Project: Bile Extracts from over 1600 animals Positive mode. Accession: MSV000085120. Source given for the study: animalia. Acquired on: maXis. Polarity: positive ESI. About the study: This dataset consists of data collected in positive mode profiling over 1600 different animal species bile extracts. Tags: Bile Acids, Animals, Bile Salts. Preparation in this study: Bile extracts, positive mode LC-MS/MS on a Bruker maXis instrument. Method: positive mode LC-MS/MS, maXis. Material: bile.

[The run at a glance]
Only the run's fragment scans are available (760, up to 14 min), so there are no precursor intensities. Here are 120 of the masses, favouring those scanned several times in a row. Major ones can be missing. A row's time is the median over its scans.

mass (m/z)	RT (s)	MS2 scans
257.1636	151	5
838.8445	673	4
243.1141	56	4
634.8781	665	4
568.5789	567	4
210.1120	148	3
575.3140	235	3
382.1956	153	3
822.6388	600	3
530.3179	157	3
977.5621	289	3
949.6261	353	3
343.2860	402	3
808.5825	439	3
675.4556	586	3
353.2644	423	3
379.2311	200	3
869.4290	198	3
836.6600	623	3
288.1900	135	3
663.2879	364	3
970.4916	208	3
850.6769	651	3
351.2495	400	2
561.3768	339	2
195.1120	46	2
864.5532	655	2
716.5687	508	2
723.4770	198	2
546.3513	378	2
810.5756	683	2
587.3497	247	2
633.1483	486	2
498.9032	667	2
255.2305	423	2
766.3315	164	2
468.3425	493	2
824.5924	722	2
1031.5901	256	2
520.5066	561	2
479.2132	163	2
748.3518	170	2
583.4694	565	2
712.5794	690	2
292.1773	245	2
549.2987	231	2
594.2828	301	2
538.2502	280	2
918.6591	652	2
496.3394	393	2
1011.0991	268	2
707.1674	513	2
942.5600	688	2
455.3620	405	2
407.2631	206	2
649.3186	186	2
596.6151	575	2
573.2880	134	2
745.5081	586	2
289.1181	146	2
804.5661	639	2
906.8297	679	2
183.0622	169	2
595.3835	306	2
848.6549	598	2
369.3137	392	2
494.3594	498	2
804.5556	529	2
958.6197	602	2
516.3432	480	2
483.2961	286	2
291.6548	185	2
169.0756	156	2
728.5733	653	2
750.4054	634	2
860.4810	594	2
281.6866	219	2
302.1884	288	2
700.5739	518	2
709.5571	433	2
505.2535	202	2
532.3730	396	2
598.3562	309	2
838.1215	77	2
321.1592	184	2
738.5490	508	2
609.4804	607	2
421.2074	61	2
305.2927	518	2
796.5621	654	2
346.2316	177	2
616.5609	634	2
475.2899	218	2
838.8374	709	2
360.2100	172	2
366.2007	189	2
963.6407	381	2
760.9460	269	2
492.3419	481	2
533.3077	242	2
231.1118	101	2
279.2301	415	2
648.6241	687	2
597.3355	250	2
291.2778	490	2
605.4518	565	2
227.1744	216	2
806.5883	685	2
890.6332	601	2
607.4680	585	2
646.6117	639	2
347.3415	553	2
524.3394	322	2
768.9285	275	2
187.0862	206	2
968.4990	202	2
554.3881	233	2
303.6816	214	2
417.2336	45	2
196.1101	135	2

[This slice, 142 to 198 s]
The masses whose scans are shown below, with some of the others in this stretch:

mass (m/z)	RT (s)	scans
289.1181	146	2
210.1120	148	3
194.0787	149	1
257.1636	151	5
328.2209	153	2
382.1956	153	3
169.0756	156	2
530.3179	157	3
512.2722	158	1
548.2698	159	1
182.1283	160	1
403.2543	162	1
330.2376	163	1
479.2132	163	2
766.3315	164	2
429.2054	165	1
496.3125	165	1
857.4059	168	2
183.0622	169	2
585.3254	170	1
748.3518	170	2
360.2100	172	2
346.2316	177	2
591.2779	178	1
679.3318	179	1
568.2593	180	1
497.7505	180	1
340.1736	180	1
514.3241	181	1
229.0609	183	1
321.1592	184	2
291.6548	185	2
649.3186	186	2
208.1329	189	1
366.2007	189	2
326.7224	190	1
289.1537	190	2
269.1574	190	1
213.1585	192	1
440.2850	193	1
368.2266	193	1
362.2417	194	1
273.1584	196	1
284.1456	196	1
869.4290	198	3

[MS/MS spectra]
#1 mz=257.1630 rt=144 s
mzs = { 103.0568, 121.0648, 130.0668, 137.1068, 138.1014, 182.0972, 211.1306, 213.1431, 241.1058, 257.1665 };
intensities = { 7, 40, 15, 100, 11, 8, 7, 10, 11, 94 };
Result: By mass alone: 137.1068 C8H13N2+. Formula candidates: C16H21N2O+ 0.35. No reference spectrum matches.

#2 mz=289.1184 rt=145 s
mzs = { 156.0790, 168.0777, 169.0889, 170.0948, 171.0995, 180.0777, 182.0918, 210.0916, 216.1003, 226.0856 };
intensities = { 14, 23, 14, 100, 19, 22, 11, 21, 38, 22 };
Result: Ion C15H17N2O4+, likely [M+H]+ of C15H16N2O4; structure open.
Chance of each structure for C15H16N2O4 [M+H]+: O=C(O)CCC1NC(C(=O)O)Cc2c1[nH]c1ccccc21, p=49% | O=C(O)CCC1(C(=O)O)NCCc2c1[nH]c1ccccc21, p=9% | none of these, p=42%
Peak assignments: m/z 226.0856 C14H12NO2+ loss of CH5NO2 | m/z 216.1003 C13H14NO2+ loss of C2H3NO2 | m/z 210.0916 C14H12NO+ loss of CH5NO3 | m/z 170.0948 C12H12N+ loss of C3H5NO4 | m/z 156.0790 C11H10N+ loss of C4H7NO4

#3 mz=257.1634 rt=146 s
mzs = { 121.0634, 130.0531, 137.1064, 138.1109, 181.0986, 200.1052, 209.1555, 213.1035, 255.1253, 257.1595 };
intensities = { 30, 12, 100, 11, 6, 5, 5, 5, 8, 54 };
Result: Formula candidates: C16H21N2O+ 0.62. The first would be C16H20N2O as [M+H]+. Assuming C16H21N2O+: assigned ions: 200.1052 C13H14NO+, 181.0986 C14H13+, 137.1064 C8H13N2+, 121.0634 C8H9O+. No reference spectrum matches.

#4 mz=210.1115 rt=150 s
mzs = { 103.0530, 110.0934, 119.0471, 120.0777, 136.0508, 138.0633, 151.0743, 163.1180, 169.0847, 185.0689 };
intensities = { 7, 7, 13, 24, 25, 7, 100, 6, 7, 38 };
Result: Composition C11H16NO3+; not identified further.
Peak assignments: m/z 169.0847 C9H13O3+ loss of C2H3N | m/z 151.0743 C9H11O2+ loss of C2H5NO | m/z 119.0471 C8H7O+ loss of C3H9NO2 | m/z 103.0530 C8H7+ loss of C3H9NO3

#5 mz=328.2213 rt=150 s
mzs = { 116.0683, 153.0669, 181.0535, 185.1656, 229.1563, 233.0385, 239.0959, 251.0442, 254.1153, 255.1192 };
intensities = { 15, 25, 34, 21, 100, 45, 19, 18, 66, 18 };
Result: Composition C16H30N3O4+; not identified further. This scan alone may not settle the call.

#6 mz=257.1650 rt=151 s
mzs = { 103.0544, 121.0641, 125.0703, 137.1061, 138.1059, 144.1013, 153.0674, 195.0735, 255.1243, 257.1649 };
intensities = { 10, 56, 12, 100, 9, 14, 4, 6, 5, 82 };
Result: Formula candidates: C16H21N2O+ 0.92. The first would be C16H20N2O as [M+H]+. Assuming C16H21N2O+: fragment formulas: 137.1061 C8H13N2+, 125.0703 C6H9N2O+, 121.0641 C8H9O+, 103.0544 C8H7+. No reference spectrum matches.

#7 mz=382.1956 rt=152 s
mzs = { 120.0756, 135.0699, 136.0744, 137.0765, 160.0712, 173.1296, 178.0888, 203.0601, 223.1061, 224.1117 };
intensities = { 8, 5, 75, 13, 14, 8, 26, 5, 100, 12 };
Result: Ion C18H28N3O6+, likely [M+H]+ of C18H27N3O6; structure open.
Chance of each structure for C18H27N3O6 [M+H]+: Ser-Tyr-Leu, CC(C)CC(NC(=O)C(Cc1ccc(O)cc1)NC(=O)C(N)CO)C(=O)O, p=8% | Ser-Tyr-Ile, CCC(C)C(NC(=O)C(Cc1ccc(O)cc1)NC(=O)C(N)CO)C(=O)O, p=7% | Tyr-Ser-Leu, CC(C)CC(NC(=O)C(CO)NC(=O)C(N)Cc1ccc(O)cc1)C(=O)O, p=3% | none of these, p=82%
Peak assignments: m/z 223.1061 C11H15N2O3+ loss of C7H13NO3 | m/z 160.0712 C5H10N3O3+ | m/z 136.0744 C8H10NO+ | m/z 120.0756 C3H10N3O2+

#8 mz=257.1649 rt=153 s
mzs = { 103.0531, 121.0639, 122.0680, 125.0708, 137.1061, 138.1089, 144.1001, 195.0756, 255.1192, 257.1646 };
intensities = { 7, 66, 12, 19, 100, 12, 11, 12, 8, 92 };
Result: Formula candidates: C16H21N2O+ 0.77. The first would be C16H20N2O as [M+H]+. Assuming C16H21N2O+: assigned ions: 137.1061 C8H13N2+, 125.0708 C6H9N2O+, 121.0639 C8H9O+, 103.0531 C8H7+. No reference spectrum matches.

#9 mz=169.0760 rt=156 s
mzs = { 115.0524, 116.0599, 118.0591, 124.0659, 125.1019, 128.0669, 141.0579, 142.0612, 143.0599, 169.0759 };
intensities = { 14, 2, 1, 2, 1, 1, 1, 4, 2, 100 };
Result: Ion C11H9N2+, likely [M+H]+ of C11H8N2; structure open.
Chance of each structure for C11H8N2 [M+H]+: Norharman, c1ccc2c(c1)[nH]c1cnccc12, p=18% | 5-Carboline, c1ccc2c(c1)[nH]c1ccncc12, p=6% | Carboline, c1ccc2c(c1)[nH]c1ncccc12, p=4% | none of these, p=72%
Peak assignments: m/z 169.0759 precursor | m/z 143.0599 C9H7N2+ loss of C2H2 | m/z 115.0524 C9H7+ loss of C2H2N2

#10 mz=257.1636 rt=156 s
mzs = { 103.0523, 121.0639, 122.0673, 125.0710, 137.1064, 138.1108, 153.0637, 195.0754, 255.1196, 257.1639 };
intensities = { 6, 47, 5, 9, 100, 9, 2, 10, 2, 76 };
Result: Composition C16H21N2O+; not identified further.
Peak assignments: m/z 257.1639 precursor | m/z 137.1064 C8H13N2+ loss of C8H8O | m/z 125.0710 C6H9N2O+ loss of C10H12 | m/z 121.0639 C8H9O+ loss of C8H12N2 | m/z 103.0523 C8H7+ loss of C8H14N2O

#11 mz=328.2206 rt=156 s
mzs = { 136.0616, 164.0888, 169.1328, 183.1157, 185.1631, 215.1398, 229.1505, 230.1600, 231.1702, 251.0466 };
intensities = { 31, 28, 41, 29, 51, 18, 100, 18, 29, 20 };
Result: Ion formula probably C16H30N3O4+. This scan alone may not settle the call.

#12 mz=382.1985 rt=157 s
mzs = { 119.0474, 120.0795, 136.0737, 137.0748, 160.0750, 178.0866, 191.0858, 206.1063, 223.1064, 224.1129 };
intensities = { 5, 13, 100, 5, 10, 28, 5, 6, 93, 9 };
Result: Ion C18H28N3O6+, likely [M+H]+ of C18H27N3O6; structure open.
Chance of each structure for C18H27N3O6 [M+H]+: Ser-Tyr-Leu, CC(C)CC(NC(=O)C(Cc1ccc(O)cc1)NC(=O)C(N)CO)C(=O)O, p=8% | Ser-Tyr-Ile, CCC(C)C(NC(=O)C(Cc1ccc(O)cc1)NC(=O)C(N)CO)C(=O)O, p=7% | Tyr-Ser-Leu, CC(C)CC(NC(=O)C(CO)NC(=O)C(N)Cc1ccc(O)cc1)C(=O)O, p=3% | none of these, p=82%
Peak assignments: m/z 224.1129 C8H18NO6+ loss of C10H10N2 | m/z 223.1064 C11H15N2O3+ loss of C7H13NO3 | m/z 191.0858 C15H11+ | m/z 178.0866 C10H12NO2+ | m/z 160.0750 C10H10NO+ | m/z 136.0737 C8H10NO+ | m/z 120.0795 C8H10N+

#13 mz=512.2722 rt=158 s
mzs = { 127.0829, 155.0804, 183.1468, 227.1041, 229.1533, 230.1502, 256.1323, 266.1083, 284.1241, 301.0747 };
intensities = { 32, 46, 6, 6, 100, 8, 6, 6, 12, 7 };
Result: Ion C23H38N5O8+, likely [M+H]+ of C23H37N5O8; structure open. This scan alone may not settle the call.
Peak assignments: m/z 301.0747 C10H13N4O7+ | m/z 284.1241 C12H18N3O5+ | m/z 266.1083 C7H16N5O6+ | m/z 256.1323 C16H18NO2+ | m/z 229.1533 C11H21N2O3+ | m/z 155.0804 C7H11N2O2+

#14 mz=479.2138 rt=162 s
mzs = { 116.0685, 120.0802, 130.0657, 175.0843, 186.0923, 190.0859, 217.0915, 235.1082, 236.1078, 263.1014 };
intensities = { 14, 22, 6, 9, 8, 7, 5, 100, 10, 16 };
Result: Ion C22H31N4O8+, likely [M+H]+ of C22H30N4O8; structure open. Class: Polypeptides.
Chance of each structure for C22H30N4O8 [M+H]+: CC(O)C(NC(=O)C(Cc1ccccc1)NC(=O)C(N)CC(=O)O)C(=O)N1CCCC1C(=O)O (in silico), p=21% | none of these, p=79%
Peak assignments: m/z 263.1014 C13H15N2O4+ | m/z 236.1078 C16H14NO+ | m/z 235.1082 C12H15N2O3+ | m/z 217.0915 C7H13N4O4+ | m/z 190.0859 C11H12NO2+ | m/z 175.0843 C10H11N2O+ | m/z 130.0657 C9H8N+ | m/z 120.0802 C8H10N+

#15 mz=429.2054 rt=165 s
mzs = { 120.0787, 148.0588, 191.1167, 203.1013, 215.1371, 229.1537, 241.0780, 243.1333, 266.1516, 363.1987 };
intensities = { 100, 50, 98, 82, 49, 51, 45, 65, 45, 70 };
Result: Formula: undetermined. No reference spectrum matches.

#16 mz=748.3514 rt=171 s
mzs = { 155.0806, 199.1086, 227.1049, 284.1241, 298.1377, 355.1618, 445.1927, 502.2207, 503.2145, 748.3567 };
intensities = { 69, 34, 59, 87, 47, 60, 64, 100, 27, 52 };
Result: Formula: undetermined. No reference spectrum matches.

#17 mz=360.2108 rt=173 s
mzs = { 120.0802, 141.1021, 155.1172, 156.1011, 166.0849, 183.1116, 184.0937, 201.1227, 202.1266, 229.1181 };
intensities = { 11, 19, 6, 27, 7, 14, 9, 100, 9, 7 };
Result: Ion C16H30N3O6+, likely [M+H]+ of C16H29N3O6; structure open.
Peak assignments: m/z 229.1181 C10H17N2O4+ loss of C6H13NO2 | m/z 201.1227 C9H17N2O3+ loss of C7H13NO3 | m/z 184.0937 C4H14N3O5+ loss of C12H16O | m/z 183.1116 C9H15N2O2+ loss of C7H15NO4 | m/z 166.0849 C9H12NO2+ loss of C7H18N2O4 | m/z 156.1011 C8H14NO2+ | m/z 155.1172 C8H15N2O+ | m/z 141.1021 C7H13N2O+ | m/z 120.0802 C8H10N+

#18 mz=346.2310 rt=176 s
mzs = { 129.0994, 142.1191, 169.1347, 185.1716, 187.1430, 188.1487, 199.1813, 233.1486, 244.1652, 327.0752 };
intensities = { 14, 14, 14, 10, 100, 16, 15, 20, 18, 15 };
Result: Ion formula probably C16H32N3O5+. This scan alone may not settle the call.
Chance of each structure for C16H31N3O5 [M+H]+: Thr-Ile-Ile, CCC(C)C(NC(=O)C(NC(=O)C(N)C(C)O)C(C)CC)C(=O)O, p=29% | Thr-Ile-Leu, CCC(C)C(NC(=O)C(N)C(C)O)C(=O)NC(CC(C)C)C(=O)O, p=8% | Thr-Leu-Ile, CCC(C)C(NC(=O)C(CC(C)C)NC(=O)C(N)C(C)O)C(=O)O, p=7% | Thr-Leu-Leu, CC(C)CC(NC(=O)C(CC(C)C)NC(=O)C(N)C(C)O)C(=O)O, p=7% | none of these, p=49%
Peak assignments: m/z 244.1652 C11H22N3O3+ loss of C5H10O2 | m/z 233.1486 C10H21N2O4+ loss of C6H11NO | m/z 199.1813 C11H23N2O+ loss of C5H9NO4 | m/z 187.1430 C9H19N2O2+ loss of C7H13NO3

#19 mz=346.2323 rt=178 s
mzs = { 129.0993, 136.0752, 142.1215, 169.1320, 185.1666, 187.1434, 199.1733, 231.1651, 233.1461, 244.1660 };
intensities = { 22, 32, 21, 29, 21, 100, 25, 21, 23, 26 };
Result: Ion formula probably C16H32N3O5+.
Peak assignments: m/z 187.1434 C9H19N2O2+ loss of C7H13NO3 | m/z 169.1320 C9H17N2O+ loss of C7H15NO4 | m/z 142.1215 C8H16NO+ | m/z 136.0752 C8H10NO+

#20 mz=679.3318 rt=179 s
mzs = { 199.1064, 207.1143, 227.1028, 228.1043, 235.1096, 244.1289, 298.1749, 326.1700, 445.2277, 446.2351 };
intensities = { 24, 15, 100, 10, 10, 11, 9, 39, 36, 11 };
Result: Formula candidates: C36H47N4O9+ 0.13. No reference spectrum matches.

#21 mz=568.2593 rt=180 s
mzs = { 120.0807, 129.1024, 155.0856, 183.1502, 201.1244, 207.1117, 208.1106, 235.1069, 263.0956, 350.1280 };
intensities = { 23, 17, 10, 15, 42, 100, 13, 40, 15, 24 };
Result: By mass alone: 155.0856 C12H11+, 120.0807 C8H10N+. Formula: undetermined. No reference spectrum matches.

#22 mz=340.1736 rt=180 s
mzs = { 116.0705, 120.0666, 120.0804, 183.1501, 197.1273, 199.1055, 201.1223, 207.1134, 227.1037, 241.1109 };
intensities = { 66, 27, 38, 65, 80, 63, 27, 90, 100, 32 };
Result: By mass alone: 120.0804 C8H10N+, 116.0705 C5H10NO2+. Formula: undetermined. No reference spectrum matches.

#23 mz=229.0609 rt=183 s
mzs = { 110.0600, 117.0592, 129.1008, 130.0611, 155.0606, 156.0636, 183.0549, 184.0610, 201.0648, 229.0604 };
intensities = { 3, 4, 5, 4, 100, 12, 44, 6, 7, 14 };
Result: Ion C12H9N2O3+, likely [M+H]+ of C12H8N2O3; structure open.
Chance of each structure for C12H8N2O3 [M+H]+: 1-hydroxy-9H-pyrido[3,4-b]indole-3-carboxylic acid, O=C(O)c1cc2c([nH]c3ccccc32)c(O)n1, p=4% | 1,6-phenazinediol-5-oxide, O=c1cccc2n(O)c3c(O)cccc3nc1-2, p=3% | 1,8-Phenazinediol-10-oxide, O=c1ccc2nc3cccc(O)c3n(O)c-2c1, p=3% | none of these, p=90%
Peak assignments: m/z 229.0604 precursor | m/z 201.0648 C11H9N2O2+ loss of CO | m/z 183.0549 C11H7N2O+ loss of CH2O2 | m/z 155.0606 C10H7N2+ loss of C2H2O3

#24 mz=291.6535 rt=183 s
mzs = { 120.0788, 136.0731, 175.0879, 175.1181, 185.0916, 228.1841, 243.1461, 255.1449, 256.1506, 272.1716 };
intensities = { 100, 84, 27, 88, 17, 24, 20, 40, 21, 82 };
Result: Formula: undetermined. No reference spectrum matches.

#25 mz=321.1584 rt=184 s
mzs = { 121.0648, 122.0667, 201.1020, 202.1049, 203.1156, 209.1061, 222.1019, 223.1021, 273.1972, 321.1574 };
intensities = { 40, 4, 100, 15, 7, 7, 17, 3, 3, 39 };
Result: Ion C20H21N2O2+, likely [M+H]+ of C20H20N2O2; structure open.
Peak assignments: m/z 321.1574 precursor | m/z 209.1061 C14H13N2+ loss of C6H8O2 | m/z 203.1156 C12H15N2O+ loss of C8H6O | m/z 201.1020 C12H13N2O+ loss of C8H8O | m/z 121.0648 C8H9O+

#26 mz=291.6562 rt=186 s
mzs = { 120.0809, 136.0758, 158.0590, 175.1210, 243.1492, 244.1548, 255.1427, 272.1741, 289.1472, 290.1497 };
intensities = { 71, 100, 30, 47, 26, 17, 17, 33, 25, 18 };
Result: Formula: undetermined. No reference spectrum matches.

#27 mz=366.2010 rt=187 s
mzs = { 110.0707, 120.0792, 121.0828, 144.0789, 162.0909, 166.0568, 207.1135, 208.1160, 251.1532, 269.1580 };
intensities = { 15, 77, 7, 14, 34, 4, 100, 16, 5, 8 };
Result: Ion C18H28N3O5+, likely [M+H]+ of C18H27N3O5; structure open. Class: Polypeptides.
Chance of each structure for C18H27N3O5 [M+H]+: Ser-Phe-Leu, CC(C)CC(NC(=O)C(Cc1ccccc1)NC(=O)C(N)CO)C(=O)O, p=23% | Ser-Phe-Ile, CCC(C)C(NC(=O)C(Cc1ccccc1)NC(=O)C(N)CO)C(=O)O, p=15% | none of these, p=62%
Peak assignments: m/z 251.1532 C17H19N2+ | m/z 207.1135 C11H15N2O2+ loss of C7H13NO3 | m/z 162.0909 C10H12NO+ | m/z 144.0789 C10H10N+ | m/z 120.0792 C8H10N+ | m/z 110.0707 C5H8N3+

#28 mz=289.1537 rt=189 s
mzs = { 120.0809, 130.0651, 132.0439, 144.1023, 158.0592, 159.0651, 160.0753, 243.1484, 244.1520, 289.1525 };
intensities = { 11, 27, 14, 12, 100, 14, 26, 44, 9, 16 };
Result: Ion C16H21N2O3+, likely [M+H]+ of C16H20N2O3; structure open. Class: Carboxylic acids and derivatives.
Peak assignments: m/z 289.1525 precursor | m/z 243.1484 C15H19N2O+ loss of CH2O2 | m/z 160.0753 C10H10NO+ loss of C6H11NO2 | m/z 158.0592 C10H8NO+ loss of C6H13NO2 | m/z 144.1023 C7H14NO2+ loss of C9H7NO | m/z 132.0439 C8H6NO+ loss of C8H15NO2 | m/z 130.0651 C9H8N+ loss of C7H13NO3 | m/z 120.0809 C8H10N+ loss of C8H11NO3

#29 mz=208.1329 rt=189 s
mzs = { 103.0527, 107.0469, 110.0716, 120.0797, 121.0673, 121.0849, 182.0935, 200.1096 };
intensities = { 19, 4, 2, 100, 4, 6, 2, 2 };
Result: Composition C12H18NO2+; not identified further. Class: Carboxylic acids and derivatives. This scan alone may not settle the call.
Peak assignments: m/z 120.0797 C8H10N+ loss of C4H8O2 | m/z 103.0527 C8H7+ loss of C4H11NO2

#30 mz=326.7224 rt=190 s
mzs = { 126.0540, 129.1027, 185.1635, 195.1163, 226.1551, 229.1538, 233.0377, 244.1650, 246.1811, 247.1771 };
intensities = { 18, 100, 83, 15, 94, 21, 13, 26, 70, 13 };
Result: Formula: undetermined. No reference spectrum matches.

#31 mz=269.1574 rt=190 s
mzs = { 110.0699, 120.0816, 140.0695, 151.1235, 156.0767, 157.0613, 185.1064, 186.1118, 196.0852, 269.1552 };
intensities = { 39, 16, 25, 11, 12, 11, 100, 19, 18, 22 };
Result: Formula: undetermined. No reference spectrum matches.

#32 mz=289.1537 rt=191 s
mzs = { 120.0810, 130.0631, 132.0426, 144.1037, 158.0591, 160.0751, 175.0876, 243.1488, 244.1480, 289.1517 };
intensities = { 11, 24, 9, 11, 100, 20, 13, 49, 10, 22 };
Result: Ion C16H21N2O3+, likely [M+H]+ of C16H20N2O3; structure open. Class: Carboxylic acids and derivatives.
Peak assignments: m/z 289.1517 precursor | m/z 243.1488 C15H19N2O+ loss of CH2O2 | m/z 160.0751 C10H10NO+ loss of C6H11NO2 | m/z 158.0591 C10H8NO+ loss of C6H13NO2 | m/z 132.0426 C8H6NO+ loss of C8H15NO2 | m/z 130.0631 C9H8N+ loss of C7H13NO3 | m/z 120.0810 C8H10N+ loss of C8H11NO3

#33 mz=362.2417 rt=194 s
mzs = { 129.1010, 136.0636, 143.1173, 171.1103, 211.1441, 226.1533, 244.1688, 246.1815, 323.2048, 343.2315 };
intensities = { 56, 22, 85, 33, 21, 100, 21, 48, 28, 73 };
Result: Formula: undetermined. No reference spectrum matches.

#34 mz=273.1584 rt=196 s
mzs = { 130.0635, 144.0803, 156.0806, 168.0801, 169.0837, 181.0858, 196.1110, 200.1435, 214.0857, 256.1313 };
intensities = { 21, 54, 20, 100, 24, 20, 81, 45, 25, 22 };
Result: Ion C16H21N2O2+, likely [M+H]+ of C16H20N2O2; structure open.
Chance of each structure for C16H20N2O2 [M+H]+: CC(C)CC1NC(C(=O)O)Cc2c1[nH]c1ccccc21, p=25% | CCCCC1NC(C(=O)O)Cc2c1[nH]c1ccccc21, p=6% | CC(C)=CCc1[nH]c2ccccc2c1CC(N)C(=O)O, p=4% | none of these, p=65%
Peak assignments: m/z 256.1313 C16H18NO2+ loss of NH3 | m/z 214.0857 C13H12NO2+ loss of C3H9N | m/z 200.1435 C14H18N+ loss of C2H3NO2 | m/z 196.1110 C14H14N+ loss of C2H7NO2 | m/z 168.0801 C12H10N+ loss of C4H11NO2 | m/z 156.0806 C11H10N+ loss of C5H11NO2 | m/z 144.0803 C10H10N+ loss of C6H11NO2 | m/z 130.0635 C9H8N+ loss of C7H13NO2

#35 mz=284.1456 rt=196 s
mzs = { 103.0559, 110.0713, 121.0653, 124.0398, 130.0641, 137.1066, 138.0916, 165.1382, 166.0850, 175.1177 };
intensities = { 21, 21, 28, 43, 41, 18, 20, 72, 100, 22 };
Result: Ion formula probably C14H22NO5+. This scan alone may not settle the call.
Peak assignments: m/z 166.0850 C9H12NO2+ loss of C5H10O3 | m/z 138.0916 C8H12NO+ loss of C6H10O4 | m/z 130.0641 C9H8N+ | m/z 124.0398 C6H6NO2+ loss of C8H16O3 | m/z 121.0653 C8H9O+ loss of C6H13NO4

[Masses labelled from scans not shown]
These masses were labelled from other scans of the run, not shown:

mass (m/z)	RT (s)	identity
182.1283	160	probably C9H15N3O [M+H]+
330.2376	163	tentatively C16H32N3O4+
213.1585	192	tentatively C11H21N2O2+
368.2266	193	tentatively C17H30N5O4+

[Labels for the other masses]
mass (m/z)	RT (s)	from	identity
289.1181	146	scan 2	probably C15H16N2O4 [M+H]+
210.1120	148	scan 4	C11H16NO3+
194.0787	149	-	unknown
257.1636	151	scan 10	C16H21N2O+
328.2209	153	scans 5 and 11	probably C16H30N3O4+
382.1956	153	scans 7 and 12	probably C18H27N3O6 [M+H]+
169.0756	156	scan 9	probably C11H8N2 [M+H]+
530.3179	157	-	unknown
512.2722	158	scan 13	probably C23H37N5O8 [M+H]+
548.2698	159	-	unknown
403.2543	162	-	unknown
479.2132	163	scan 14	probably C22H30N4O8 [M+H]+
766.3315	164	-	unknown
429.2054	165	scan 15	unknown
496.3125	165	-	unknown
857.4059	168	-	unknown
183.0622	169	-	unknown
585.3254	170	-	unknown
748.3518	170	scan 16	unknown
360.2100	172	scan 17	probably C16H29N3O6 [M+H]+
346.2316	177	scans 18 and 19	tentatively C16H32N3O5+
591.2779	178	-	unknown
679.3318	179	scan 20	unknown
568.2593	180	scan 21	unknown
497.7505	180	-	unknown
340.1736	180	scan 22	unknown
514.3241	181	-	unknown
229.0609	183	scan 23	probably C12H8N2O3 [M+H]+
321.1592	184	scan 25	probably C20H20N2O2 [M+H]+
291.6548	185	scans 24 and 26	unknown
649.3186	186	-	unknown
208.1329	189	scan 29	probably C12H18NO2+
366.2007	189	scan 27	probably C18H27N3O5 [M+H]+
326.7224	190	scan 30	unknown
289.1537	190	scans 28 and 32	probably C16H20N2O3 [M+H]+
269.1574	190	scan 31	unknown
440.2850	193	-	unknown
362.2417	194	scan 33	unknown
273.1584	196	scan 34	probably C16H20N2O2 [M+H]+
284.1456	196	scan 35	tentatively C14H22NO5+
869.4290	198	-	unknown